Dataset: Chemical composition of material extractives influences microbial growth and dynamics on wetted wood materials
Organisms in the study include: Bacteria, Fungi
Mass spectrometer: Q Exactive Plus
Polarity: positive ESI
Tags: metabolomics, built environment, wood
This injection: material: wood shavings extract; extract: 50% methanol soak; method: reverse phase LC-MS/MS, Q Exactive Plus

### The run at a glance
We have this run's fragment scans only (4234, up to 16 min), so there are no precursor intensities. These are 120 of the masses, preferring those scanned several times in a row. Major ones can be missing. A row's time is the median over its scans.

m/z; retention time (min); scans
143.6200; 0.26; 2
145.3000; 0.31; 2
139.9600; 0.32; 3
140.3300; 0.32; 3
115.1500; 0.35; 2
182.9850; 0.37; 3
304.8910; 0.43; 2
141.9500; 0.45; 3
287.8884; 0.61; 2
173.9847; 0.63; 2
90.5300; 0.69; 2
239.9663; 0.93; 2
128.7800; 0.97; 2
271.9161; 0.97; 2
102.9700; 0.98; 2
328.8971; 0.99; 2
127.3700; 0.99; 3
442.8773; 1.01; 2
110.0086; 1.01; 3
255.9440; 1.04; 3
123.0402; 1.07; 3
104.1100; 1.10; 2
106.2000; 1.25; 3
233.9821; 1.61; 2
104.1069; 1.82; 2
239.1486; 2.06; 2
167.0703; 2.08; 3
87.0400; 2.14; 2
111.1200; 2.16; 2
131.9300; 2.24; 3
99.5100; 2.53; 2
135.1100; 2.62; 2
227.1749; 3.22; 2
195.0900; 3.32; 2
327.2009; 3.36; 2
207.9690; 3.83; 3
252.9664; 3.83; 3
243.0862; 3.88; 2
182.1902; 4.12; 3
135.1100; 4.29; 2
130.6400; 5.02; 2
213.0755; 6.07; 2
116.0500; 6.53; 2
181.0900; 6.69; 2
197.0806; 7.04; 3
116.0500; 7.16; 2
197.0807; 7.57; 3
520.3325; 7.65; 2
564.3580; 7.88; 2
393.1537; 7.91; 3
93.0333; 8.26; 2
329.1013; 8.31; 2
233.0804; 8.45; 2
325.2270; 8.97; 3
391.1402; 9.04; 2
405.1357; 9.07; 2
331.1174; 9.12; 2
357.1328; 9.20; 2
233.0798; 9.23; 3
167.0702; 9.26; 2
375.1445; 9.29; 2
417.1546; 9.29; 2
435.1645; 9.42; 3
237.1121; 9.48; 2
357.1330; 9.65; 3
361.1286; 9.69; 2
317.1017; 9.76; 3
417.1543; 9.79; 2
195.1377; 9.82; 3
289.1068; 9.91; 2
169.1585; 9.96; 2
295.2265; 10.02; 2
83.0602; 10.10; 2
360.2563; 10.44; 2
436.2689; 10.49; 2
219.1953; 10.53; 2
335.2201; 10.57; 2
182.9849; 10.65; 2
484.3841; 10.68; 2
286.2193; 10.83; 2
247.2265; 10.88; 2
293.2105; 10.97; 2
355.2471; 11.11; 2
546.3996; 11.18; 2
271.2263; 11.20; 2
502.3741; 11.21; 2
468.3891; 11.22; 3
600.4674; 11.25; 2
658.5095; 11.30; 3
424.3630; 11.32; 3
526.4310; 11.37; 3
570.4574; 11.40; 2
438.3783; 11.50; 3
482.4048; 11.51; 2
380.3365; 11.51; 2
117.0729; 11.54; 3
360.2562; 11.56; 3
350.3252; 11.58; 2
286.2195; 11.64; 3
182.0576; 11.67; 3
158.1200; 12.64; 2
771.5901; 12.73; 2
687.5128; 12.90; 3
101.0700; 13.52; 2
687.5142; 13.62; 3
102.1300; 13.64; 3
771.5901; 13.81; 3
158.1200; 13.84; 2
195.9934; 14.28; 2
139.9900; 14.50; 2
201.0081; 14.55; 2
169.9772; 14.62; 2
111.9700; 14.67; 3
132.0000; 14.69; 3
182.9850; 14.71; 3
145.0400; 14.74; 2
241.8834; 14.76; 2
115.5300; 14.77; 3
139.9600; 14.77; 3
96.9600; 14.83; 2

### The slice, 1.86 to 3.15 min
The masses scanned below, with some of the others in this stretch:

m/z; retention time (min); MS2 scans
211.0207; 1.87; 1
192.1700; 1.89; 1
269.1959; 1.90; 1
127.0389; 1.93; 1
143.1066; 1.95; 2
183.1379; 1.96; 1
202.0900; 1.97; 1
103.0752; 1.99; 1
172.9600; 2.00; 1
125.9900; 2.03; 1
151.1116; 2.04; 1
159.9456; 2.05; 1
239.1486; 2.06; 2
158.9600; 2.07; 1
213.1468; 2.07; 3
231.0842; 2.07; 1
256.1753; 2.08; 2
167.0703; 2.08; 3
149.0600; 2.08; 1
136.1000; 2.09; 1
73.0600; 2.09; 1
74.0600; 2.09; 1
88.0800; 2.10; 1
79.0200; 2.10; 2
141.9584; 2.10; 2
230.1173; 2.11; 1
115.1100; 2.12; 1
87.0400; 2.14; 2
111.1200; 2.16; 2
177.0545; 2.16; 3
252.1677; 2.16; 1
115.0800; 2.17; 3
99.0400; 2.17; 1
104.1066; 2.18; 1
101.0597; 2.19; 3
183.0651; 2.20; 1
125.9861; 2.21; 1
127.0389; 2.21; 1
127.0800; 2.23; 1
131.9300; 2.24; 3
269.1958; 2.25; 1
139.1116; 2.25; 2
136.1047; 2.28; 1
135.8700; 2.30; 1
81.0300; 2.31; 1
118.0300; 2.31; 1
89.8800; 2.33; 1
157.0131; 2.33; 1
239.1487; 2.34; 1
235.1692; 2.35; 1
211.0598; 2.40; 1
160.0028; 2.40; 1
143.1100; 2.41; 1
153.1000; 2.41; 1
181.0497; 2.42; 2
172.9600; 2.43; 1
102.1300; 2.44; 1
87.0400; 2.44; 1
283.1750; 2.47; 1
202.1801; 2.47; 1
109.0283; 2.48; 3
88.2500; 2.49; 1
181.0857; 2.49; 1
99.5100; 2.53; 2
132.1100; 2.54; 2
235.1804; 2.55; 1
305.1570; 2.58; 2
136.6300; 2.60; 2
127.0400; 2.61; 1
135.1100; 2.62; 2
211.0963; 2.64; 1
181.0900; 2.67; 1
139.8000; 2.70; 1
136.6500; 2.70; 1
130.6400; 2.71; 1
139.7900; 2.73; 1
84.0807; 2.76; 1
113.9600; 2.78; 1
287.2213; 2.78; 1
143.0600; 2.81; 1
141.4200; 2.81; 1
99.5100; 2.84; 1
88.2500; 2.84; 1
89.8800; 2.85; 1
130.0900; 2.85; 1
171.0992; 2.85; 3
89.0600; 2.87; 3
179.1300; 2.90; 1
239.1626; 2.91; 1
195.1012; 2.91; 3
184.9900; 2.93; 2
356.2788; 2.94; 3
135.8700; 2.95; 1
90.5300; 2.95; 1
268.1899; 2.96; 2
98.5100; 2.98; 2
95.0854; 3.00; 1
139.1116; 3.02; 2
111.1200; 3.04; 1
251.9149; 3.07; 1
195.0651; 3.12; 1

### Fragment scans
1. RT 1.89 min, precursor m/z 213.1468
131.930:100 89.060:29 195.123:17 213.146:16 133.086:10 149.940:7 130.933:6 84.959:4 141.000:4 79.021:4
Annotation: Ion formula C10H22NaO3+; adduct and structure open. Another ion of the same compound would help confirm this. Some main peaks are unassigned, so the spectrum may be mixed.

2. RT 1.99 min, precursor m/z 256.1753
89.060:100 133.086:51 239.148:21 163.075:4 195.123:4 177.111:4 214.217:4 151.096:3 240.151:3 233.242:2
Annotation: [M+NH4]+ of C10H22O6, probably pentaethylene glycol, OCCOCCOCCOCCOCCO. Confidence 0.90. Class: Organooxygen compounds.
Candidates for C10H22O6 [M+NH4]+, with the chance of each:
- pentaethylene glycol, OCCOCCOCCOCCOCCO 90%
- something else 10%
Peak formulas, by exact mass:
- 239.148 C10H23O6+
- 195.123 C8H19O5+ (piece *OCCOCCOCCOCCO)
- 133.086 C6H13O3+ (piece *CCOCCOCCO)
- 89.060 C4H9O2+ (piece *CCOCCO)

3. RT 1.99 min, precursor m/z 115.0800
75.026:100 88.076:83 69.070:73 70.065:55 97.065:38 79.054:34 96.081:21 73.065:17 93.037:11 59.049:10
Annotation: Unknown.

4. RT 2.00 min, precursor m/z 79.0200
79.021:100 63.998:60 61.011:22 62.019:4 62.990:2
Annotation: Ion formula C2H7OS+; adduct and structure open. Confidence 0.91.
Candidates for C2H6OS [M+H]+, with the chance of each:
- Dimethyl sulfoxide, C[S+](C)[O-] 15%
- 2-Mercaptoethanol, OCCS 7%
- methylsulfanyloxymethane, COSC 4%
- C=S(C)O 4%
- 1-sulfanylethanol, CC(O)S 4%
- something else 66%
Peak formulas, by exact mass:
- 79.021 precursor
- 61.011 C2H5S+

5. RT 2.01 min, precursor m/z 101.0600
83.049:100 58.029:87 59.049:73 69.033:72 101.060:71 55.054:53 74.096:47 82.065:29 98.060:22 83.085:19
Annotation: Ion formula C5H9O2+; adduct and structure open. Confidence 0.96. Class: Lactones. A better scan would help confirm this.
Peak formulas, by exact mass:
- 101.060 precursor
- 83.049 C5H7O+
- 69.033 C4H5O+
- 59.049 C3H7O+
- 55.054 C4H7+

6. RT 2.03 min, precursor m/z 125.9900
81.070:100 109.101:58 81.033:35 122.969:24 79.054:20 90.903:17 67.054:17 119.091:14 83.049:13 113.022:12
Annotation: Not annotated.

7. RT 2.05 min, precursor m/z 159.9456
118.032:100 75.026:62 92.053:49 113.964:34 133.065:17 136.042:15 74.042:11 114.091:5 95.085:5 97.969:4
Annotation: Reads as inorganic or metal-containing ion. Confidence 0.80.

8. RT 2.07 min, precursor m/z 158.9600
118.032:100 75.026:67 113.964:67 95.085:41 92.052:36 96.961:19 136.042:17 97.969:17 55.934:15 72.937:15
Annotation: Reads as inorganic or metal-containing ion. A better scan would help confirm this. Confidence 0.69.

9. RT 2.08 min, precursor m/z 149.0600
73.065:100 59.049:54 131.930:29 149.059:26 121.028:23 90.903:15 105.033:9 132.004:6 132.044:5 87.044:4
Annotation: Ion formula C9H9O2+; adduct and structure open.

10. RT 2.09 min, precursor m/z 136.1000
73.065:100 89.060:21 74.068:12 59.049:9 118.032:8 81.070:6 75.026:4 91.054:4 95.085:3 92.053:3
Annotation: No annotation.

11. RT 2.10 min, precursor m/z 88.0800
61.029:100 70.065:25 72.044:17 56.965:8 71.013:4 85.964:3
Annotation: No confident match or formula.

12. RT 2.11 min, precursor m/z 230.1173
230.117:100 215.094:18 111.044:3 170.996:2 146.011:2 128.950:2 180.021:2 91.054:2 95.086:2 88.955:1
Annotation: Likely formula C14H15NO2 ([M+H]+, ion C14H16NO2+). Confidence 0.76.
Peak formulas, by exact mass:
- 230.117 precursor
- 111.044 C6H7O2+
- 95.086 C7H11+
- 91.054 C7H7+

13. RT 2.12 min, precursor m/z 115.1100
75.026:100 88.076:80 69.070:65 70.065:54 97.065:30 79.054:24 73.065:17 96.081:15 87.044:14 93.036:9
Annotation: Small ions: 70.065 C4H8N+, 69.070 C5H9+. Possible markers: 70.065 (proline immonium).

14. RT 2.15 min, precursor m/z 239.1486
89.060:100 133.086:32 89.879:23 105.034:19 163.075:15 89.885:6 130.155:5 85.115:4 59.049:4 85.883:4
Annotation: Comes out with scan 2, and the two masses fit one molecule, C10H22O6, as [M+NH4]+ there and [M+H]+ here. Tentatively pentaethylene glycol, OCCOCCOCCOCCOCCO (C10H22O6, [M+H]+). Confidence 0.59. Class: Organooxygen compounds. A better scan would help confirm this.
Candidates for C10H22O6 [M+H]+, with the chance of each:
- pentaethylene glycol, OCCOCCOCCOCCOCCO 59%
- something else 41%
Peak formulas, by exact mass:
- 133.086 C6H13O3+
- 105.034 C7H5O+
- 89.060 C4H9O2+

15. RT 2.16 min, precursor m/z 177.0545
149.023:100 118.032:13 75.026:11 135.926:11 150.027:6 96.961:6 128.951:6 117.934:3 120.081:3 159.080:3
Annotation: Likely Monoethyl phthalate, CCOC(=O)c1ccccc1C(=O)O or a close isomer (C10H10O4, [M+H-H2O]+). Confidence 0.87.
Candidates for C10H10O4 [M+H-H2O]+, with the chance of each:
- Monoethyl phthalate, CCOC(=O)c1ccccc1C(=O)O 35%
- something else 65%
Peak formulas, by exact mass:
- 149.023 C8H5O3+

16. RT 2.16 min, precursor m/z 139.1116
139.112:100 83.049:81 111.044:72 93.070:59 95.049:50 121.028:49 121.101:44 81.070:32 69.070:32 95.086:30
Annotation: Ion formula C9H15O+; adduct and structure open. Confidence 1.00.
Peak formulas, by exact mass:
- 139.112 precursor
- 121.101 C9H13+
- 95.086 C7H11+
- 95.049 C6H7O+
- 93.070 C7H9+
- 83.049 C5H7O+
- 81.070 C6H9+
- 69.070 C5H9+

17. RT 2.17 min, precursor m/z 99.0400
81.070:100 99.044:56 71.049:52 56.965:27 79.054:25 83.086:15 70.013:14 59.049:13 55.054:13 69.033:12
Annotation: Small ions: 59.049 C3H7O+.

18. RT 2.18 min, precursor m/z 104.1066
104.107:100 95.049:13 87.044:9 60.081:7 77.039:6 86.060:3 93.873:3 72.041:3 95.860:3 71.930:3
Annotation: Ion formula C5H14NO+; adduct and structure open. A better scan would help confirm this.

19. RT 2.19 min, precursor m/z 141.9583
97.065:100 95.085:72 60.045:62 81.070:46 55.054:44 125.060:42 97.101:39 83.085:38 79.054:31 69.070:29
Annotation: Likely iron adduct ion: FeC3H4NO2+. A better scan would help confirm this. Confidence 0.95.

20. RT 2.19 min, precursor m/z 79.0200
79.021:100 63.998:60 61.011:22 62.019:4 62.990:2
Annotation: Ion formula C2H7OS+; adduct and structure open. Confidence 0.91.
Candidates for C2H6OS [M+H]+, with the chance of each:
- Dimethyl sulfoxide, C[S+](C)[O-] 15%
- 2-Mercaptoethanol, OCCS 7%
- methylsulfanyloxymethane, COSC 4%
- C=S(C)O 4%
- 1-sulfanylethanol, CC(O)S 4%
- something else 66%
Peak formulas, by exact mass:
- 79.021 precursor
- 61.011 C2H5S+

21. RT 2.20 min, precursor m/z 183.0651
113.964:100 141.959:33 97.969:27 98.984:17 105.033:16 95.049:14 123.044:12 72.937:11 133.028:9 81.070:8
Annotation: Likely formula C9H10O4 ([M+H]+, ion C9H11O4+). Some main peaks are unassigned, so the spectrum may be mixed.

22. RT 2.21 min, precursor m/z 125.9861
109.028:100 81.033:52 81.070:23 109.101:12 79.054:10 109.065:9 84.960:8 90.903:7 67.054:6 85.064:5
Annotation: No annotation.

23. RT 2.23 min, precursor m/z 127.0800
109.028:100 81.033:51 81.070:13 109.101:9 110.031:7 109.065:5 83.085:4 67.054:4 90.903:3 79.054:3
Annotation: Not annotated.

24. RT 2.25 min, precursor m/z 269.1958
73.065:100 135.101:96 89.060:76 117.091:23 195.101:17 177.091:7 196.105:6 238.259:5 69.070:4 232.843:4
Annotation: Ion formula C12H29O6+; adduct and structure open. Confidence 1.00.
Peak formulas, by exact mass:
- 135.101 C6H15O3+
- 117.091 C6H13O2+
- 89.060 C4H9O2+
- 73.065 C4H9O+
- 69.070 C5H9+

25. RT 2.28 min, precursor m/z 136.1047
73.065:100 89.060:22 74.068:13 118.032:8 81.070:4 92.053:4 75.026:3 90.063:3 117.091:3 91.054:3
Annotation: [M+H]+ of C6H14O3, probably 2-(2-Ethoxyethoxy)ethanol, CCOCCOCCO. Confidence 0.76. Class: Organooxygen compounds. The selected precursor is its M+1 isotope peak.

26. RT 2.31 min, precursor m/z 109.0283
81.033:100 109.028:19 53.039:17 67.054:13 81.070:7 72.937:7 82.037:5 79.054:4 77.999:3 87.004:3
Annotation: Ion formula C6H5O2+; adduct and structure open. Confidence 1.00.
Candidates, with the chance of each:
- 1,4-benzoquinone, O=C1C=CC(=O)C=C1 as [M+H]+ 27%
- 5-Hydroxymethyl-2-furancarboxaldehyde, O=Cc1ccc(CO)o1 as [M+H-H2O]+ 10%
- 1,2-Benzoquinone, O=C1C=CC=CC1=O as [M+H]+ 6%
- something else 57%
Peak formulas, by exact mass:
- 109.028 precursor
- 81.033 C5H5O+
- 53.039 C4H5+

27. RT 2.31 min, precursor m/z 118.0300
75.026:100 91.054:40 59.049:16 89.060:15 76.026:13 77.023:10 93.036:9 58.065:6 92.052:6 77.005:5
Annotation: Tentative composition C4H8NOS+. Confidence 0.84.
Peak formulas, by exact mass:
- 77.005 C2H5OS+
- 75.026 C3H7S+
- 59.049 C3H7O+
- 58.065 C3H8N+

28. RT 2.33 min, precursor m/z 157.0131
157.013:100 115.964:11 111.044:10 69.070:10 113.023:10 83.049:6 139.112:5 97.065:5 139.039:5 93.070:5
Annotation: Precursor loses CO2 to 113.023.

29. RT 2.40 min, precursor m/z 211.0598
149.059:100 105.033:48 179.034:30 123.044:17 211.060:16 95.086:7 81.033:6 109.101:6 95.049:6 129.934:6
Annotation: Likely formula C10H10O5 ([M+H]+, ion C10H11O5+). Confidence 0.96.
Peak formulas, by exact mass:
- 211.060 precursor
- 179.034 C9H7O4+
- 149.059 C9H9O2+
- 123.044 C7H7O2+
- 105.033 C7H5O+
- 95.086 C7H11+
- 95.049 C6H7O+
- 81.033 C5H5O+

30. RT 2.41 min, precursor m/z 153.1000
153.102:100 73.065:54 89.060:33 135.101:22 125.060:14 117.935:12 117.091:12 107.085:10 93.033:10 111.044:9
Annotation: No annotation.

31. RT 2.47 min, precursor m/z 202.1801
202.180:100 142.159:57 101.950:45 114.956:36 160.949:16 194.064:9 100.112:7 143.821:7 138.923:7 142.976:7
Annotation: Tentative composition C11H24NO2+.

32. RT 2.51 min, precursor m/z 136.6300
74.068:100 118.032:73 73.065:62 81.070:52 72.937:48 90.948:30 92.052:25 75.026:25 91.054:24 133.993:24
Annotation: Unknown.

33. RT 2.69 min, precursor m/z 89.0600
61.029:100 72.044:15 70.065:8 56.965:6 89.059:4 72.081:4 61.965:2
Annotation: Ion formula C4H9O2+; adduct and structure open. Possibly formed in the source. Confidence 0.98.
Peak formulas, by exact mass:
- 89.059 precursor
- 61.029 C2H5O2+

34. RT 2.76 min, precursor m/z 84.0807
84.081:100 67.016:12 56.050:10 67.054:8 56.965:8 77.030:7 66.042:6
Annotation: Likely formula C5H9N ([M+H]+, ion C5H10N+).

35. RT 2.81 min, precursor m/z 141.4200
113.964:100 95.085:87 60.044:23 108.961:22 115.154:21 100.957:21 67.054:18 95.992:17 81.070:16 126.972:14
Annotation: No confident match or formula.

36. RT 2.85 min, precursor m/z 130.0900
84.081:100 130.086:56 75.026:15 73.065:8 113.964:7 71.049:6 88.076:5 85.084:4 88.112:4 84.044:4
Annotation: No annotation.

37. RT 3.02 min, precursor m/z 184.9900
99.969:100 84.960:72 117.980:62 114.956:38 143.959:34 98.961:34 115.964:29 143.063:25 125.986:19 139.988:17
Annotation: Reads as inorganic or metal-containing ion. Confidence 0.80.

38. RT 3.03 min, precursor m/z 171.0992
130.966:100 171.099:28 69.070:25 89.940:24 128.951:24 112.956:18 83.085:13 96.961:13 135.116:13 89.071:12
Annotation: Unassigned.

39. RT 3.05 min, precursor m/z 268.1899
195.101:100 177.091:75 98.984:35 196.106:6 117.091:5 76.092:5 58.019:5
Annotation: Ion formula C15H26NO3+; adduct and structure open. Some main peaks are unassigned, so the spectrum may be mixed.

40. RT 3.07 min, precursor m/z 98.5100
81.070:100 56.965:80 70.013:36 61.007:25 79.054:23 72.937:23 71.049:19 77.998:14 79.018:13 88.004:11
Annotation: Unassigned.

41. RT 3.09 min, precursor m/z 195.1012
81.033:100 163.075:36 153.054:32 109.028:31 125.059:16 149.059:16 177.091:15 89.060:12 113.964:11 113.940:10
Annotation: Likely formula C11H14O3 ([M+H]+, ion C11H15O3+). Confidence 0.79.
Peak formulas, by exact mass:
- 177.091 C11H13O2+
- 163.075 C10H11O2+
- 153.054 C8H9O3+
- 149.059 C9H9O2+
- 125.059 C7H9O2+
- 109.028 C6H5O2+
- 81.033 C5H5O+

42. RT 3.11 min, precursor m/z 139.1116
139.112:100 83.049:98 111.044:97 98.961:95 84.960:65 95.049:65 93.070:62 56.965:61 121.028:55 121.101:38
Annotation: Ion formula C9H15O+; adduct and structure open. Confidence 0.98.
Peak formulas, by exact mass:
- 139.112 precursor
- 121.101 C9H13+
- 95.049 C6H7O+
- 93.070 C7H9+
- 83.049 C5H7O+

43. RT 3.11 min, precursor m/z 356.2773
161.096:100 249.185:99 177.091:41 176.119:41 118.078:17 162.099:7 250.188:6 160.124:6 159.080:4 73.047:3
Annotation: Tentatively 1,4-bis(2-tert-butylperoxypropan-2-yl)benzene, CC(C)(C)OOC(C)(C)c1ccc(C(C)(C)OOC(C)(C)C)cc1 (C20H34O4, [M+NH4]+). Confidence 0.57.
Candidates for C20H34O4 [M+NH4]+, with the chance of each:
- 1,4-bis(2-tert-butylperoxypropan-2-yl)benzene, CC(C)(C)OOC(C)(C)c1ccc(C(C)(C)OOC(C)(C)C)cc1 57%
- something else 43%
Peak formulas, by exact mass:
- 177.091 C11H13O2+
- 161.096 C11H13O+

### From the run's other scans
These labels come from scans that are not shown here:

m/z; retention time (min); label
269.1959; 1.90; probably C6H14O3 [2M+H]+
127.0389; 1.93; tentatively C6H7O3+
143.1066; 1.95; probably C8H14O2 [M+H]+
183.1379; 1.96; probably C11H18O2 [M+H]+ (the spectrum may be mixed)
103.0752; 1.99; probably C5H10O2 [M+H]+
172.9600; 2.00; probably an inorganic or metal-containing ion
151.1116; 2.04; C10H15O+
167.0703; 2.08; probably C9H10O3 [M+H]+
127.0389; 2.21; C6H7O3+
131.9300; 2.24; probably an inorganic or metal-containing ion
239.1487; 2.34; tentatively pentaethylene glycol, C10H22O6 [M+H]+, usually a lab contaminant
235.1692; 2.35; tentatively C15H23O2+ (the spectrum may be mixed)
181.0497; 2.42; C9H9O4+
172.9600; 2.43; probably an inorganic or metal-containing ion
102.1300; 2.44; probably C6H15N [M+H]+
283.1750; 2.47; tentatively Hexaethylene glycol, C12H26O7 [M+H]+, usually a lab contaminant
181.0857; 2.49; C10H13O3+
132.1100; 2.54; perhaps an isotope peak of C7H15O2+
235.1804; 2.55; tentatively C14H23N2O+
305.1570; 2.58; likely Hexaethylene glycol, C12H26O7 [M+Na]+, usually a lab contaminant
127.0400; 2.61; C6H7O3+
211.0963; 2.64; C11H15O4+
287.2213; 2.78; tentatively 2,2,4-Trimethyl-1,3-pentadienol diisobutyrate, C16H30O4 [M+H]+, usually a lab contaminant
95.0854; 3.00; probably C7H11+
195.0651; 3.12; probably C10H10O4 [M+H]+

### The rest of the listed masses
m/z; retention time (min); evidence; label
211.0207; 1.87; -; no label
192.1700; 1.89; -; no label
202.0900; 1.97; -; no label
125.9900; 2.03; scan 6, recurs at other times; no label (perhaps background, or a peak's tail)
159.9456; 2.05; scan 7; probably an inorganic or metal-containing ion
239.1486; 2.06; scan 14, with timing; probably [M+H]+ of the molecule that gives 256.1753 (likely pentaethylene glycol), usually a lab contaminant
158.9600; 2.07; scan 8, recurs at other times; probably an inorganic or metal-containing ion (perhaps background, or a peak's tail)
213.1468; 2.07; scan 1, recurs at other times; probably C10H22NaO3+ (the spectrum may be mixed) (perhaps background, or a peak's tail)
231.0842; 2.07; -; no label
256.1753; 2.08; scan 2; likely pentaethylene glycol, C10H22O6 [M+NH4]+, usually a lab contaminant
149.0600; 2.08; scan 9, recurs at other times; probably C9H9O2+ (perhaps background, or a peak's tail)
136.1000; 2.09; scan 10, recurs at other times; no label (perhaps background, or a peak's tail)
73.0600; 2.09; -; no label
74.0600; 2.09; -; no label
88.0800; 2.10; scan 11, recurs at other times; no label (perhaps background, or a peak's tail)
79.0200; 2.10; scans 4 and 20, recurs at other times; C2H7OS+ (perhaps background, or a peak's tail)
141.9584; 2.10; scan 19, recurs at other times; probably an iron adduct ion (perhaps background, or a peak's tail)
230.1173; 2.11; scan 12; probably C14H15NO2 [M+H]+
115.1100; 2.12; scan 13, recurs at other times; no label (perhaps background, or a peak's tail)
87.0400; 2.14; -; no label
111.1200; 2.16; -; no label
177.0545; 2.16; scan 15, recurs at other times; likely Monoethyl phthalate or an isomer, C10H10O4 [M+H-H2O]+, usually a lab contaminant (perhaps background, or a peak's tail)
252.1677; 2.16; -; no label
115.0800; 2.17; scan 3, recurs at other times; no label (perhaps background, or a peak's tail)
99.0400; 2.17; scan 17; no label
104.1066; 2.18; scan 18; probably C5H14NO+
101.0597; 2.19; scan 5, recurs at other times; probably C5H9O2+ (perhaps background, or a peak's tail)
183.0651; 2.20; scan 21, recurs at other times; probably C9H10O4 [M+H]+ (the spectrum may be mixed) (perhaps background, or a peak's tail)
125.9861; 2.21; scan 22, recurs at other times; no label (perhaps background, or a peak's tail)
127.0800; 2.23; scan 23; no label
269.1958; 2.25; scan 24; C12H29O6+
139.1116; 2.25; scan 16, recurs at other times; C9H15O+ (perhaps background, or a peak's tail)
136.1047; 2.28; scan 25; perhaps an isotope peak of C6H15O3+
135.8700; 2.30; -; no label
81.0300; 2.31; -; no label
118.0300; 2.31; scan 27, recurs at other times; tentatively C4H8NOS+ (perhaps background, or a peak's tail)
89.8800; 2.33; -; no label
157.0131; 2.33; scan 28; no label
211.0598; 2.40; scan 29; probably C10H10O5 [M+H]+
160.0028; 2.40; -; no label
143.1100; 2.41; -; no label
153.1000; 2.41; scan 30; no label
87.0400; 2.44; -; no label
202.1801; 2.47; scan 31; tentatively C11H24NO2+
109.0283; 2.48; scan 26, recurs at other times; C6H5O2+ (perhaps background, or a peak's tail)
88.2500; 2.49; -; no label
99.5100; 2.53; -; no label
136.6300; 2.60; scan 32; no label
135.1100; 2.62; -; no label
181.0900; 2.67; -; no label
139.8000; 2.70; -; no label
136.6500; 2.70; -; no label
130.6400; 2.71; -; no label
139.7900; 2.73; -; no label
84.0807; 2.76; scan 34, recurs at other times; probably C5H9N [M+H]+ (perhaps background, or a peak's tail)
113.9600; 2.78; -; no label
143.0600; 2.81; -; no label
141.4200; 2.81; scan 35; no label
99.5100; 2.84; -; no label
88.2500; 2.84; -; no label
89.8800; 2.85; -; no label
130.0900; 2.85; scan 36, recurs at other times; no label (perhaps background, or a peak's tail)
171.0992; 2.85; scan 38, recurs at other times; no label (perhaps background, or a peak's tail)
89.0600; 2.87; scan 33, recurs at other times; C4H9O2+ (perhaps background, or a peak's tail)
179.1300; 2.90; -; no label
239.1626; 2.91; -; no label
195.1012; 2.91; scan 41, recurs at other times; probably C11H14O3 [M+H]+ (perhaps background, or a peak's tail)
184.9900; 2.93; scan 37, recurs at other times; probably an inorganic or metal-containing ion (perhaps background, or a peak's tail)
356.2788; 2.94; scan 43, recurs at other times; tentatively 1,4-bis(2-tert-butylperoxypropan-2-yl)benzene, C20H34O4 [M+NH4]+, usually a lab contaminant (perhaps background, or a peak's tail)
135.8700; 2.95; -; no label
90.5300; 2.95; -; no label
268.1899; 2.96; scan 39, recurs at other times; probably C15H26NO3+ (the spectrum may be mixed) (perhaps background, or a peak's tail)
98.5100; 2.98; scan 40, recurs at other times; no label (perhaps background, or a peak's tail)
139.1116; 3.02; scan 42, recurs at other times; C9H15O+ (perhaps background, or a peak's tail)
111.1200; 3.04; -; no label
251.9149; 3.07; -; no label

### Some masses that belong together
- At 2.08 min, 2 masses probably come from one molecule, likely pentaethylene glycol (C10H22O6), usually a lab contaminant: 256.1753 [M+NH4]+ and 239.1486 [M+H]+.